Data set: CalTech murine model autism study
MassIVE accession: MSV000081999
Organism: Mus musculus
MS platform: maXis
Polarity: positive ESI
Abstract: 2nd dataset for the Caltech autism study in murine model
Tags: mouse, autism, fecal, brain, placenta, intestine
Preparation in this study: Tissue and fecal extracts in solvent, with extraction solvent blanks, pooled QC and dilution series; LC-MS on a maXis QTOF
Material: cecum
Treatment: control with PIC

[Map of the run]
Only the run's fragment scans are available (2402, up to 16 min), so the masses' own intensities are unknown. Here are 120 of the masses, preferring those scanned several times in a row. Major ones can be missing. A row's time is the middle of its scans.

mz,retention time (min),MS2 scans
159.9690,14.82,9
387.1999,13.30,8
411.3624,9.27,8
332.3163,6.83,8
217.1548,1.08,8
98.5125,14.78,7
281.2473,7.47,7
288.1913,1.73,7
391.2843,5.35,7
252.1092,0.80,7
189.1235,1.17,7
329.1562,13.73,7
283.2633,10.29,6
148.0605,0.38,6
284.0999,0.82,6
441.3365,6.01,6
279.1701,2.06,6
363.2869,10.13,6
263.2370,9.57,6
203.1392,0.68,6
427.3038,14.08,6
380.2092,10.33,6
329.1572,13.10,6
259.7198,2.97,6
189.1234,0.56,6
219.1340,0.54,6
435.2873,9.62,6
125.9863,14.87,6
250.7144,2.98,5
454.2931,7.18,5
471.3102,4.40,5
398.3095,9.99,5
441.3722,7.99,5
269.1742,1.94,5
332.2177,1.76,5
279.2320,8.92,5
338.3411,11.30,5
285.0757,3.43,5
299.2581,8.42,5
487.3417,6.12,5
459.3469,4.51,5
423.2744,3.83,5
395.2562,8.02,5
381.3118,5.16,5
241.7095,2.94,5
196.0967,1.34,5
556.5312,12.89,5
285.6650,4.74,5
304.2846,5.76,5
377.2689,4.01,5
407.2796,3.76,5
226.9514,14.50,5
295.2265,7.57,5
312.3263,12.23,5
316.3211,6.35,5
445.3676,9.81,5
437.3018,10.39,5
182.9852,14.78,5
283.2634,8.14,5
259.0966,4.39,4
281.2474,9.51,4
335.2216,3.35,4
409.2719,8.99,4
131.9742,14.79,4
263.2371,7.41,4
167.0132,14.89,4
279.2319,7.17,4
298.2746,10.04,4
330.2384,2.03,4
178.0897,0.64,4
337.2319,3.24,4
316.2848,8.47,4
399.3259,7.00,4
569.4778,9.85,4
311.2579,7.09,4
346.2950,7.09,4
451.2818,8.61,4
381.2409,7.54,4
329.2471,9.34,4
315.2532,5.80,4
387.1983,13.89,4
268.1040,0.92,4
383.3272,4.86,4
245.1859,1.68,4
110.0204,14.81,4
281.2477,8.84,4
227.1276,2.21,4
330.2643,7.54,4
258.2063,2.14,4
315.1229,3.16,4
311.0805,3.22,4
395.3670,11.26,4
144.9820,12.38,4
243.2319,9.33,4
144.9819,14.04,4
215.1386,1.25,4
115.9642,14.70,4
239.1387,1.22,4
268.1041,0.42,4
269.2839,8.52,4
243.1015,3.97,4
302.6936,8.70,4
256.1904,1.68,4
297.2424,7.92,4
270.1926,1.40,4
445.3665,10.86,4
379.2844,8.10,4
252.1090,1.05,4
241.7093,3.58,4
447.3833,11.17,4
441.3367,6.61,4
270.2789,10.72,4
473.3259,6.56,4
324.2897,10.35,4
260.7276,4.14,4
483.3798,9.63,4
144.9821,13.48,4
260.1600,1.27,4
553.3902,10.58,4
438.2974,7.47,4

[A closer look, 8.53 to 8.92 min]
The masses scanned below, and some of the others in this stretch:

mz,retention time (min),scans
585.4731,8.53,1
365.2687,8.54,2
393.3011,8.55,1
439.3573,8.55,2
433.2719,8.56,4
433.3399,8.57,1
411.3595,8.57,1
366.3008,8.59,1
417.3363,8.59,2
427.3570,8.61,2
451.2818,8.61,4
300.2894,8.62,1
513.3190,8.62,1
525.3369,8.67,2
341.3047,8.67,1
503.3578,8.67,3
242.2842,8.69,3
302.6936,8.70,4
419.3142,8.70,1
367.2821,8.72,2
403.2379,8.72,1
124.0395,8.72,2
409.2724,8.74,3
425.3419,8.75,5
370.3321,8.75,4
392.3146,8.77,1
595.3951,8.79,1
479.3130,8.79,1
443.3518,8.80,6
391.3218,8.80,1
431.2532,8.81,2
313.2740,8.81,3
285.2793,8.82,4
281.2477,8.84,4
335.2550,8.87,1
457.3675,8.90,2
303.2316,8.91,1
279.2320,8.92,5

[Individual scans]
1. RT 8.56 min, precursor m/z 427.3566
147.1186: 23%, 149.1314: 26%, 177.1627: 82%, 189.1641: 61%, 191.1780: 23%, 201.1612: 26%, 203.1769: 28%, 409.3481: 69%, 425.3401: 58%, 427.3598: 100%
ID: Composition C29H47O2+; not identified further. (p = 1.00).
Assigned peaks: 427.3598 = C29H47O2+ (precursor); 409.3481 = C29H45O+; 191.1780 = C14H23+; 189.1641 = C14H21+; 177.1627 = C13H21+; 149.1314 = C11H17+

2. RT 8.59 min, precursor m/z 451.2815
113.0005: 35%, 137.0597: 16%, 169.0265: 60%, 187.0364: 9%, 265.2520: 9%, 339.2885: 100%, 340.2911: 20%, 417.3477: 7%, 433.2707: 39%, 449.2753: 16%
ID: [M+H]+ of C22H43O7P; a weak lead is CCCCCCCCC=CCCCCCCCC(=O)OCC(O)COP(=O)(O)OC or something close to it. (p = 0.61). Class: Glycerophospholipids.
Assigned peaks: 433.2707 = C22H42O6P+; 339.2885 = C21H39O3+; 265.2520 = C18H33O+; 187.0364 = C4H12O6P+; 169.0265 = C4H10O5P+; 137.0597 = C8H9O2+; 113.0005 = CH6O4P+

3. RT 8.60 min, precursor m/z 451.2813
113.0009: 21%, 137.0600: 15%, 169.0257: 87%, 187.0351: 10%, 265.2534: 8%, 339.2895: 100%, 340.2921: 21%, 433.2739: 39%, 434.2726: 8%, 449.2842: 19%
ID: [M+H]+ of C22H43O7P; a weak lead is CCCCCCCCC=CCCCCCCCC(=O)OCC(O)COP(=O)(O)OC or something close to it. (p = 0.60). Class: Glycerophospholipids.
Assigned peaks: 433.2739 = C22H42O6P+; 339.2895 = C21H39O3+; 265.2534 = C18H33O+; 187.0351 = C4H12O6P+; 169.0257 = C4H10O5P+; 137.0600 = C8H9O2+; 113.0009 = CH6O4P+

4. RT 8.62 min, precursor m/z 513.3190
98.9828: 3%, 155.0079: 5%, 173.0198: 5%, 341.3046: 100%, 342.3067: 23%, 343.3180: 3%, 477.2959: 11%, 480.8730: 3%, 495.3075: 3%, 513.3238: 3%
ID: Probably LPG 18:0, C24H49O9P, as [M+H]+. (p = 0.73).
Assigned peaks: 513.3238 = C24H50O9P+ (precursor); 477.2959 = C24H46O7P+; 341.3046 = C21H41O3+; 173.0198 = C3H10O6P+

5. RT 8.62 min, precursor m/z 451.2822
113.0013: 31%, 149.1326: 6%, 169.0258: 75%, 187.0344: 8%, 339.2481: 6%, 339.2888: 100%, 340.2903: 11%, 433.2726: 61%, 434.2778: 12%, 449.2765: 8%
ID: Likely formula C22H43O7P ([M+H]+, ion C22H44O7P+). (p = 0.75).
Assigned peaks: 433.2726 = C22H42O6P+; 339.2888 = C21H39O3+; 169.0258 = C4H10O5P+; 149.1326 = C11H17+

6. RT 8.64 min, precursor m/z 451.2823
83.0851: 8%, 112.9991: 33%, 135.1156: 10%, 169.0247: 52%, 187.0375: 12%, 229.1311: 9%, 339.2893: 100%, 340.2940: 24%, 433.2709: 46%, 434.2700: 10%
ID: [M+H]+ of C22H43O7P; a weak lead is CCCCCCCCC=CCCCCCCCC(=O)OCC(O)COP(=O)(O)OC or something close to it. (p = 0.59).
Assigned peaks: 433.2709 = C22H42O6P+; 339.2893 = C21H39O3+; 169.0247 = C4H10O5P+; 135.1156 = C10H15+; 112.9991 = CH6O4P+; 83.0851 = C6H11+

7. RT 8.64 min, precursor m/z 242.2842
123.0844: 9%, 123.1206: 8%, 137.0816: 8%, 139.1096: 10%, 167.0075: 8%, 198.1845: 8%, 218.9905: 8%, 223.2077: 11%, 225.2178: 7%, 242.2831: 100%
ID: Ion formula probably C16H36N+.

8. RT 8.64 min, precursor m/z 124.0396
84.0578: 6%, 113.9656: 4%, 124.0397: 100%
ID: Ion formula probably C6H6NO2+. A better scan would help confirm this.

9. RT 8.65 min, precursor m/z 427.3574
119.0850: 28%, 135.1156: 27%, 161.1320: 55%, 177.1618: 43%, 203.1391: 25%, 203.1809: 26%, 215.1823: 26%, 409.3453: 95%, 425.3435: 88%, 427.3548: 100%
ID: Likely formula C29H46O2 ([M+H]+, ion C29H47O2+).

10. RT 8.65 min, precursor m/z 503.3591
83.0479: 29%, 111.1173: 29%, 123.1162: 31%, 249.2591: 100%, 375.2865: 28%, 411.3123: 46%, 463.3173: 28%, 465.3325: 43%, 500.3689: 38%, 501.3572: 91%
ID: Ion formula probably C27H51O8+. A better scan would help confirm this.

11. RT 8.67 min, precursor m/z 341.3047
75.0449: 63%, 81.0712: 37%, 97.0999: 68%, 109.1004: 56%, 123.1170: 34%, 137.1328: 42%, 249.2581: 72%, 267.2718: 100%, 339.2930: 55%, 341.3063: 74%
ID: Composition C21H41O3+; not identified further.

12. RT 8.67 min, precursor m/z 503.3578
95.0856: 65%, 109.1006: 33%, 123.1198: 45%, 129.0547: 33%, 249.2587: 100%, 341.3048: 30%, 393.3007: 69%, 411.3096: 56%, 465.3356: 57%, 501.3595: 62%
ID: Ion formula probably C27H51O8+. A better scan would help confirm this. (p = 0.75).
Assigned peaks: 411.3096 = C24H43O5+; 393.3007 = C24H41O4+; 341.3048 = C21H41O3+; 249.2587 = C18H33+; 129.0547 = C6H9O3+; 109.1006 = C8H13+; 95.0856 = C7H11+

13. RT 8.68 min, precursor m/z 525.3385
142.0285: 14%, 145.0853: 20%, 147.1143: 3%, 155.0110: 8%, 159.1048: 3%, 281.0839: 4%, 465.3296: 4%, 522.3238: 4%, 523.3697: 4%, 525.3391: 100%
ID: Ion formula probably C27H50NaO8+. This ion alone may not settle the call.

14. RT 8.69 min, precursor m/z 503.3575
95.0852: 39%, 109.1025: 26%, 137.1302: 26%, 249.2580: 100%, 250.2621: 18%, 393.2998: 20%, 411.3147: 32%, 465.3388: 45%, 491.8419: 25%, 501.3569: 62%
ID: Ion formula probably C27H51O8+. A better scan would help confirm this.

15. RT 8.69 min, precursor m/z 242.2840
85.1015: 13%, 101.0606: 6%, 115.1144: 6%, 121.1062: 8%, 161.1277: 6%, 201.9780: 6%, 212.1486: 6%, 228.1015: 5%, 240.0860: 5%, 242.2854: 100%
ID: Composition C16H36N+; not identified further.

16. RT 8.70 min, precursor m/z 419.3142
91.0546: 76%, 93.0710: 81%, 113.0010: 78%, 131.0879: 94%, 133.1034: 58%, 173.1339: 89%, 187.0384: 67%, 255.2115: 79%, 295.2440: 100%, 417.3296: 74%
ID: Ion formula probably C26H43O4+.

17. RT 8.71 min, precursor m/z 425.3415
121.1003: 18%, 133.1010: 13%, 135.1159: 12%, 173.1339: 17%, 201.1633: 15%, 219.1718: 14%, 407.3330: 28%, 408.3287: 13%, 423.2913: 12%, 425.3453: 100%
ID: Losses from the precursor: H2O to 407.3330. By mass alone: 133.1010 C10H13+. No formula scored well. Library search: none.

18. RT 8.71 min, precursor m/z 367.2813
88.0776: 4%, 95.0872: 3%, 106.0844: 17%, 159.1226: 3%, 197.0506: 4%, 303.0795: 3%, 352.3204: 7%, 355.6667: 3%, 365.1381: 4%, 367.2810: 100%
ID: No formula scored well. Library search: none.

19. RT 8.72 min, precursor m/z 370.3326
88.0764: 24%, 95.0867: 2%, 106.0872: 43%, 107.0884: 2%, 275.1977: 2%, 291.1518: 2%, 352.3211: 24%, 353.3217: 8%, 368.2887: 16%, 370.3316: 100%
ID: Composition C22H44NO3+; not identified further. (p = 1.00).
Assigned peaks: 370.3316 = C22H44NO3+ (precursor); 352.3211 = C22H42NO2+; 106.0872 = C4H12NO2+; 95.0867 = C7H11+; 88.0764 = C4H10NO+

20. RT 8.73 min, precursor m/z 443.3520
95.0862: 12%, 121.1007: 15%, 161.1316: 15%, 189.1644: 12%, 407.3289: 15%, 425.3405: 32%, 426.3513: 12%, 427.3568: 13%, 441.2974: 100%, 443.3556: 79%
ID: Ion formula probably C29H47O3+. A better scan would help confirm this.

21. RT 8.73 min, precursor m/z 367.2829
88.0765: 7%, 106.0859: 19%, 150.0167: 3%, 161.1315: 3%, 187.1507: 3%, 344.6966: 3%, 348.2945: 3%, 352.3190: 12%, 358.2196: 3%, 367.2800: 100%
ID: By mass alone: 106.0859 C4H12NO2+, 88.0765 C4H10NO+. No formula scored well. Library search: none.

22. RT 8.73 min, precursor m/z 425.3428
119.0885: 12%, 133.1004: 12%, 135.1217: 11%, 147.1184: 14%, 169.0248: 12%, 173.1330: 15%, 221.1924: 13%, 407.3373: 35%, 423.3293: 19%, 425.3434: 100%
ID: Ion formula probably C29H45O2+.

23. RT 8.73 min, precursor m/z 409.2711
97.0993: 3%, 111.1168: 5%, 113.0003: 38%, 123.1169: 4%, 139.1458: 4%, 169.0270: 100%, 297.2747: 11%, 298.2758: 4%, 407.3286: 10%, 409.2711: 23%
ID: Ion formula probably C20H42O6P+. (p = 0.58).
Candidates for C20H41O6P [M+H]+, with the chance of each: CCCCCCCCCCCCCCCC1OCC(COP(=O)(O)OC)O1 (in silico): 16%; not listed: 84%
Assigned peaks: 409.2711 = C20H42O6P+ (precursor); 113.0003 = CH6O4P+; 111.1168 = C8H15+

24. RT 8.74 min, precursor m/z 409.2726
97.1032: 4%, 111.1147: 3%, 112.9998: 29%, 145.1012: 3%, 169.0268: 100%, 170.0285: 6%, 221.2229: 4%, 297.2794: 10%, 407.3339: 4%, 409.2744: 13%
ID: Ion formula probably C20H42O6P+. (p = 0.58).
Candidates for C20H41O6P [M+H]+, with the chance of each: CCCCCCCCCCCCCCCC1OCC(COP(=O)(O)OC)O1 (in silico): 16%; not listed: 84%
Assigned peaks: 409.2744 = C20H42O6P+ (precursor); 297.2794 = C19H37O2+; 169.0268 = C4H10O5P+; 112.9998 = CH6O4P+

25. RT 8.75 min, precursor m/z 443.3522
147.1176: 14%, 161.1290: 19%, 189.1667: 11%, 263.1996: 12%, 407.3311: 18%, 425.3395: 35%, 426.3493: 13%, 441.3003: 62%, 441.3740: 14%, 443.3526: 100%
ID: Composition C29H47O3+; not identified further.

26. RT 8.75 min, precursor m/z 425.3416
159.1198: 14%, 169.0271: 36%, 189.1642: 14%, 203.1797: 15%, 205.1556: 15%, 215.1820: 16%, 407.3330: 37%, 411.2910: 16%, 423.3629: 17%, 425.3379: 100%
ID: Composition C29H45O2+; not identified further.

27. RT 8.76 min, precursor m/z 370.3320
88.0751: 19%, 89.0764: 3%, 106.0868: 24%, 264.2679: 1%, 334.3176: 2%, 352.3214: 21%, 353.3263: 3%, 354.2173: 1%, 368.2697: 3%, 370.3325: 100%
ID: Composition C22H44NO3+; not identified further. (p = 1.00).
Assigned peaks: 370.3325 = C22H44NO3+ (precursor); 352.3214 = C22H42NO2+; 264.2679 = C18H34N+; 106.0868 = C4H12NO2+; 88.0751 = C4H10NO+

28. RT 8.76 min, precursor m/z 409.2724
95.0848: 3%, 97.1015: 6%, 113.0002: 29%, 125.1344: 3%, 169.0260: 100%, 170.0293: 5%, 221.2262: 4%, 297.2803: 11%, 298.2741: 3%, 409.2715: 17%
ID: Ion formula probably C20H42O6P+. (p = 0.58).
Candidates for C20H41O6P [M+H]+, with the chance of each: CCCCCCCCCCCCCCCC1OCC(COP(=O)(O)OC)O1 (in silico): 16%; not listed: 84%
Assigned peaks: 409.2715 = C20H42O6P+ (precursor); 297.2803 = C19H37O2+; 221.2262 = C16H29+; 169.0260 = C4H10O5P+; 113.0002 = CH6O4P+; 97.1015 = C7H13+

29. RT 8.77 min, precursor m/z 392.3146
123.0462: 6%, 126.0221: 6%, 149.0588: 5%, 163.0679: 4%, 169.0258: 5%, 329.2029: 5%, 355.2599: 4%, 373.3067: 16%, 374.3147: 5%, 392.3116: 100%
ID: Composition C22H43NNaO3+; not identified further. This ion alone may not settle the call.

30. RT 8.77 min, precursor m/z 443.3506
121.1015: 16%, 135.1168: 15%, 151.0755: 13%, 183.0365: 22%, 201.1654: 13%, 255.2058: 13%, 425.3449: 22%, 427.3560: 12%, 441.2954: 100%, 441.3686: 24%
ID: By mass alone: 135.1168 C10H15+, 121.1015 C9H13+. No formula scored well. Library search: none.

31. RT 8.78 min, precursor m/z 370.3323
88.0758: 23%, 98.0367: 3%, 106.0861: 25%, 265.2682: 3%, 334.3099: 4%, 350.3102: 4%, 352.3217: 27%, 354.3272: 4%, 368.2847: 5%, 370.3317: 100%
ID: Composition C22H44NO3+; not identified further. (p = 0.98).
Assigned peaks: 370.3317 = C22H44NO3+ (precursor); 352.3217 = C22H42NO2+; 334.3099 = C22H40NO+; 106.0861 = C4H12NO2+; 88.0758 = C4H10NO+

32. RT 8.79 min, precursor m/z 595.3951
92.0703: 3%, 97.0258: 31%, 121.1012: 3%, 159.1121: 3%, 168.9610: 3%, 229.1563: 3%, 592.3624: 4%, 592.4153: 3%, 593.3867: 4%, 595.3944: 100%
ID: By mass alone: 121.1012 C9H13+, 92.0703 C3H10NO2+. No formula scored well. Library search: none.

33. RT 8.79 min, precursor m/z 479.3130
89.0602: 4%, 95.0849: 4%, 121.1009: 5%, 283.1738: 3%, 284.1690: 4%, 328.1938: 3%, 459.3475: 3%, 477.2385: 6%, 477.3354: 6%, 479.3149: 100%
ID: Ion formula probably C29H44NaO4+. This ion alone may not settle the call.

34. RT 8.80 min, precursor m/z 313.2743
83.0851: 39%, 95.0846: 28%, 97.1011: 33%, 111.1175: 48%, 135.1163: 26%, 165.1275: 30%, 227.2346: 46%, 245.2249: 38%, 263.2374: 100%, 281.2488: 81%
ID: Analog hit: FA 15:1 methyl ester | [M+H]+ | delta +58.0419 | +C3H6O. That gives C19H36O3 ([M+H]+). The scaffold is a hypothesis.
Assigned peaks: 281.2488 = C18H33O2+; 263.2374 = C18H31O+; 165.1275 = C11H17O+; 135.1163 = C10H15+; 111.1175 = C8H15+; 97.1011 = C7H13+; 95.0846 = C7H11+; 83.0851 = C6H11+

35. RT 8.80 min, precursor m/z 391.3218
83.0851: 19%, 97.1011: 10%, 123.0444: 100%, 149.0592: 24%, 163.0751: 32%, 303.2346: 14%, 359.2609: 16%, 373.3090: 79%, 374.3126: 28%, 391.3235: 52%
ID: Ion formula probably C25H43O3+. (p = 0.83).
Candidates for C25H42O3 [M+H]+, with the chance of each: 1-(3,5-dihydroxyphenyl)nonadecan-2-one, CCCCCCCCCCCCCCCCCC(=O)Cc1cc(O)cc(O)c1: 10%; not listed: 90%
Assigned peaks: 391.3235 = C25H43O3+ (precursor); 373.3090 = C25H41O2+; 163.0751 = C10H11O2+; 149.0592 = C9H9O2+; 123.0444 = C7H7O2+; 97.1011 = C7H13+; 83.0851 = C6H11+

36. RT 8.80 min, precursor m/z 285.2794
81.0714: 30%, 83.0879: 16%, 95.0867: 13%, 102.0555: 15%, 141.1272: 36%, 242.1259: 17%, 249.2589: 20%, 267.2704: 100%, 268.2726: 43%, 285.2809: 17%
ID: Likely formula C18H36O2 ([M+H]+, ion C18H37O2+). (p = 0.82).
Assigned peaks: 285.2809 = C18H37O2+ (precursor); 267.2704 = C18H35O+; 249.2589 = C18H33+; 141.1272 = C9H17O+; 95.0867 = C7H11+

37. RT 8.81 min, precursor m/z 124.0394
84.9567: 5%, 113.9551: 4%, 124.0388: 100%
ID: Ion formula probably C6H6NO2+. A better scan would help confirm this.

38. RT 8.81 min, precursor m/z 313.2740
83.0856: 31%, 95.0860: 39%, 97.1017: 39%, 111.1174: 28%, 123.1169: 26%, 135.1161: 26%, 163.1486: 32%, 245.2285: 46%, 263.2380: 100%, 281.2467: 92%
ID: Composition C19H37O3+; not identified further. (p = 1.00).
Assigned peaks: 281.2467 = C18H33O2+; 263.2380 = C18H31O+; 163.1486 = C12H19+; 135.1161 = C10H15+; 123.1169 = C9H15+; 111.1174 = C8H15+; 97.1017 = C7H13+; 95.0860 = C7H11+; 83.0856 = C6H11+

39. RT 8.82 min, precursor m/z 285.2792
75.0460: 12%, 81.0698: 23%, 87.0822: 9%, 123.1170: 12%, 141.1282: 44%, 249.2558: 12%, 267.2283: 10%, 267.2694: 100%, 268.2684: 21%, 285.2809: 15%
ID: Likely formula C18H36O2 ([M+H]+, ion C18H37O2+). (p = 0.80).
Assigned peaks: 285.2809 = C18H37O2+ (precursor); 267.2694 = C18H35O+; 249.2558 = C18H33+; 141.1282 = C9H17O+; 123.1170 = C9H15+; 81.0698 = C6H9+

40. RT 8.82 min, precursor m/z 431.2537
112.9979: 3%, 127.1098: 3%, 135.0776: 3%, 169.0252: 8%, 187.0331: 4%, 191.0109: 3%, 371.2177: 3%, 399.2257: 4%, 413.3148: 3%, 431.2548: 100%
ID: Losses from the precursor: CH4O to 399.2257. No formula scored well. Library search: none.

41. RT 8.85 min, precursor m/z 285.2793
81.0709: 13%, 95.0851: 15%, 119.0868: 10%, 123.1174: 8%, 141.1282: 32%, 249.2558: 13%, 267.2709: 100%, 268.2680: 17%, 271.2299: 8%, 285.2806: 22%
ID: Likely formula C18H36O2 ([M+H]+, ion C18H37O2+).

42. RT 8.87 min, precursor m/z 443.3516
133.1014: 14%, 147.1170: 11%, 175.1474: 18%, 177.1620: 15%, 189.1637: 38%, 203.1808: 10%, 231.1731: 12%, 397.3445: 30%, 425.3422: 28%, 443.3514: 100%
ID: Composition C29H47O3+; not identified further. (p = 1.00).
Assigned peaks: 443.3514 = C29H47O3+ (precursor); 425.3422 = C29H45O2+; 397.3445 = C28H45O+; 231.1731 = C16H23O+; 203.1808 = C15H23+; 189.1637 = C14H21+; 175.1474 = C13H19+; 147.1170 = C11H15+; 133.1014 = C10H13+

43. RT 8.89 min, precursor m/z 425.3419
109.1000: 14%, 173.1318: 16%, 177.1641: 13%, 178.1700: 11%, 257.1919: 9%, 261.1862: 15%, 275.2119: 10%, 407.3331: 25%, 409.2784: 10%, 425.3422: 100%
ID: Composition C29H45O2+; not identified further. (p = 0.91).
Assigned peaks: 425.3422 = C29H45O2+ (precursor); 407.3331 = C29H43O+; 261.1862 = C17H25O2+; 257.1919 = C18H25O+; 177.1641 = C13H21+; 173.1318 = C13H17+; 109.1000 = C8H13+

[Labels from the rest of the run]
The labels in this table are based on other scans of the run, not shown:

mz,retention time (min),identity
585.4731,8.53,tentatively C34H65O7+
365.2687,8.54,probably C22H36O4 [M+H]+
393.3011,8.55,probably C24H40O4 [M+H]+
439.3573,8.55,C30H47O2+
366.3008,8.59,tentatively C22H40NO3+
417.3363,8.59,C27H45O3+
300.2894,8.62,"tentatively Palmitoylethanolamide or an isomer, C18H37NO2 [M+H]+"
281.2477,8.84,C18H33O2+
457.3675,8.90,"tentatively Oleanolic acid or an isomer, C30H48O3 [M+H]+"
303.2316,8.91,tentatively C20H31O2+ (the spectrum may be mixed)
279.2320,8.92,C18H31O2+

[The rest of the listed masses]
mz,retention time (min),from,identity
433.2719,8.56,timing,probably [M+H-H2O]+ of the molecule that gives 451.2818 (tentatively CCCCCCCCC=CCCCCCCCC(=O)OCC(O)COP(=O)(O)OC or an isomer)
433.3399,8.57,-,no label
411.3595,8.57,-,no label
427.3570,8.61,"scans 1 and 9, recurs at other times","probably C29H46O2 [M+H]+ (perhaps background, or a peak's tail)"
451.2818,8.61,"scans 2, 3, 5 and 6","tentatively CCCCCCCCC=CCCCCCCCC(=O)OCC(O)COP(=O)(O)OC or an isomer, C22H43O7P [M+H]+"
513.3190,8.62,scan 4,"likely LPG 18:0, C24H49O9P [M+H]+"
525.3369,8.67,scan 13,tentatively C27H50NaO8+
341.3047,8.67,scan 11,probably C21H41O3+
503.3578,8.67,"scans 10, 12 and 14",tentatively C27H51O8+
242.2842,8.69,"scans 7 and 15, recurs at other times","tentatively C16H36N+ (perhaps background, or a peak's tail)"
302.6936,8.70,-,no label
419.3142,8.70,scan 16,tentatively C26H43O4+
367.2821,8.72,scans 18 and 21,no label
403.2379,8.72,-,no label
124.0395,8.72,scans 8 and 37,tentatively C6H6NO2+
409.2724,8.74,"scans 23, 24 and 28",tentatively C20H42O6P+
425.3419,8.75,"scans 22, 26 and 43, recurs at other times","tentatively C29H45O2+ (perhaps background, or a peak's tail)"
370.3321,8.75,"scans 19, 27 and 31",C22H44NO3+
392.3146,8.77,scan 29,probably C22H43NNaO3+
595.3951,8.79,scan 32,no label
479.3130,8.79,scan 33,tentatively C29H44NaO4+
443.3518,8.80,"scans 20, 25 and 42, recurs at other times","tentatively C29H47O3+ (perhaps background, or a peak's tail)"
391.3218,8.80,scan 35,tentatively C25H43O3+
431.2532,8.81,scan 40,no label
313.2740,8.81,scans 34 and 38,probably C19H36O3 [M+H]+
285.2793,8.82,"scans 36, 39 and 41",probably C18H36O2 [M+H]+
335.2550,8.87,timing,probably [M+Na]+ of the molecule that gives 313.2740 (C19H36O3)

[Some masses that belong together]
- At 8.61 min, 2 masses probably come from one molecule, tentatively CCCCCCCCC=CCCCCCCCC(=O)OCC(O)COP(=O)(O)OC or an isomer (C22H43O7P): 451.2818 [M+H]+ and 433.2719 [M+H-H2O]+.
- At 8.81 min, 2 masses probably come from one molecule, C19H36O3: 313.2740 [M+H]+ and 335.2550 [M+Na]+.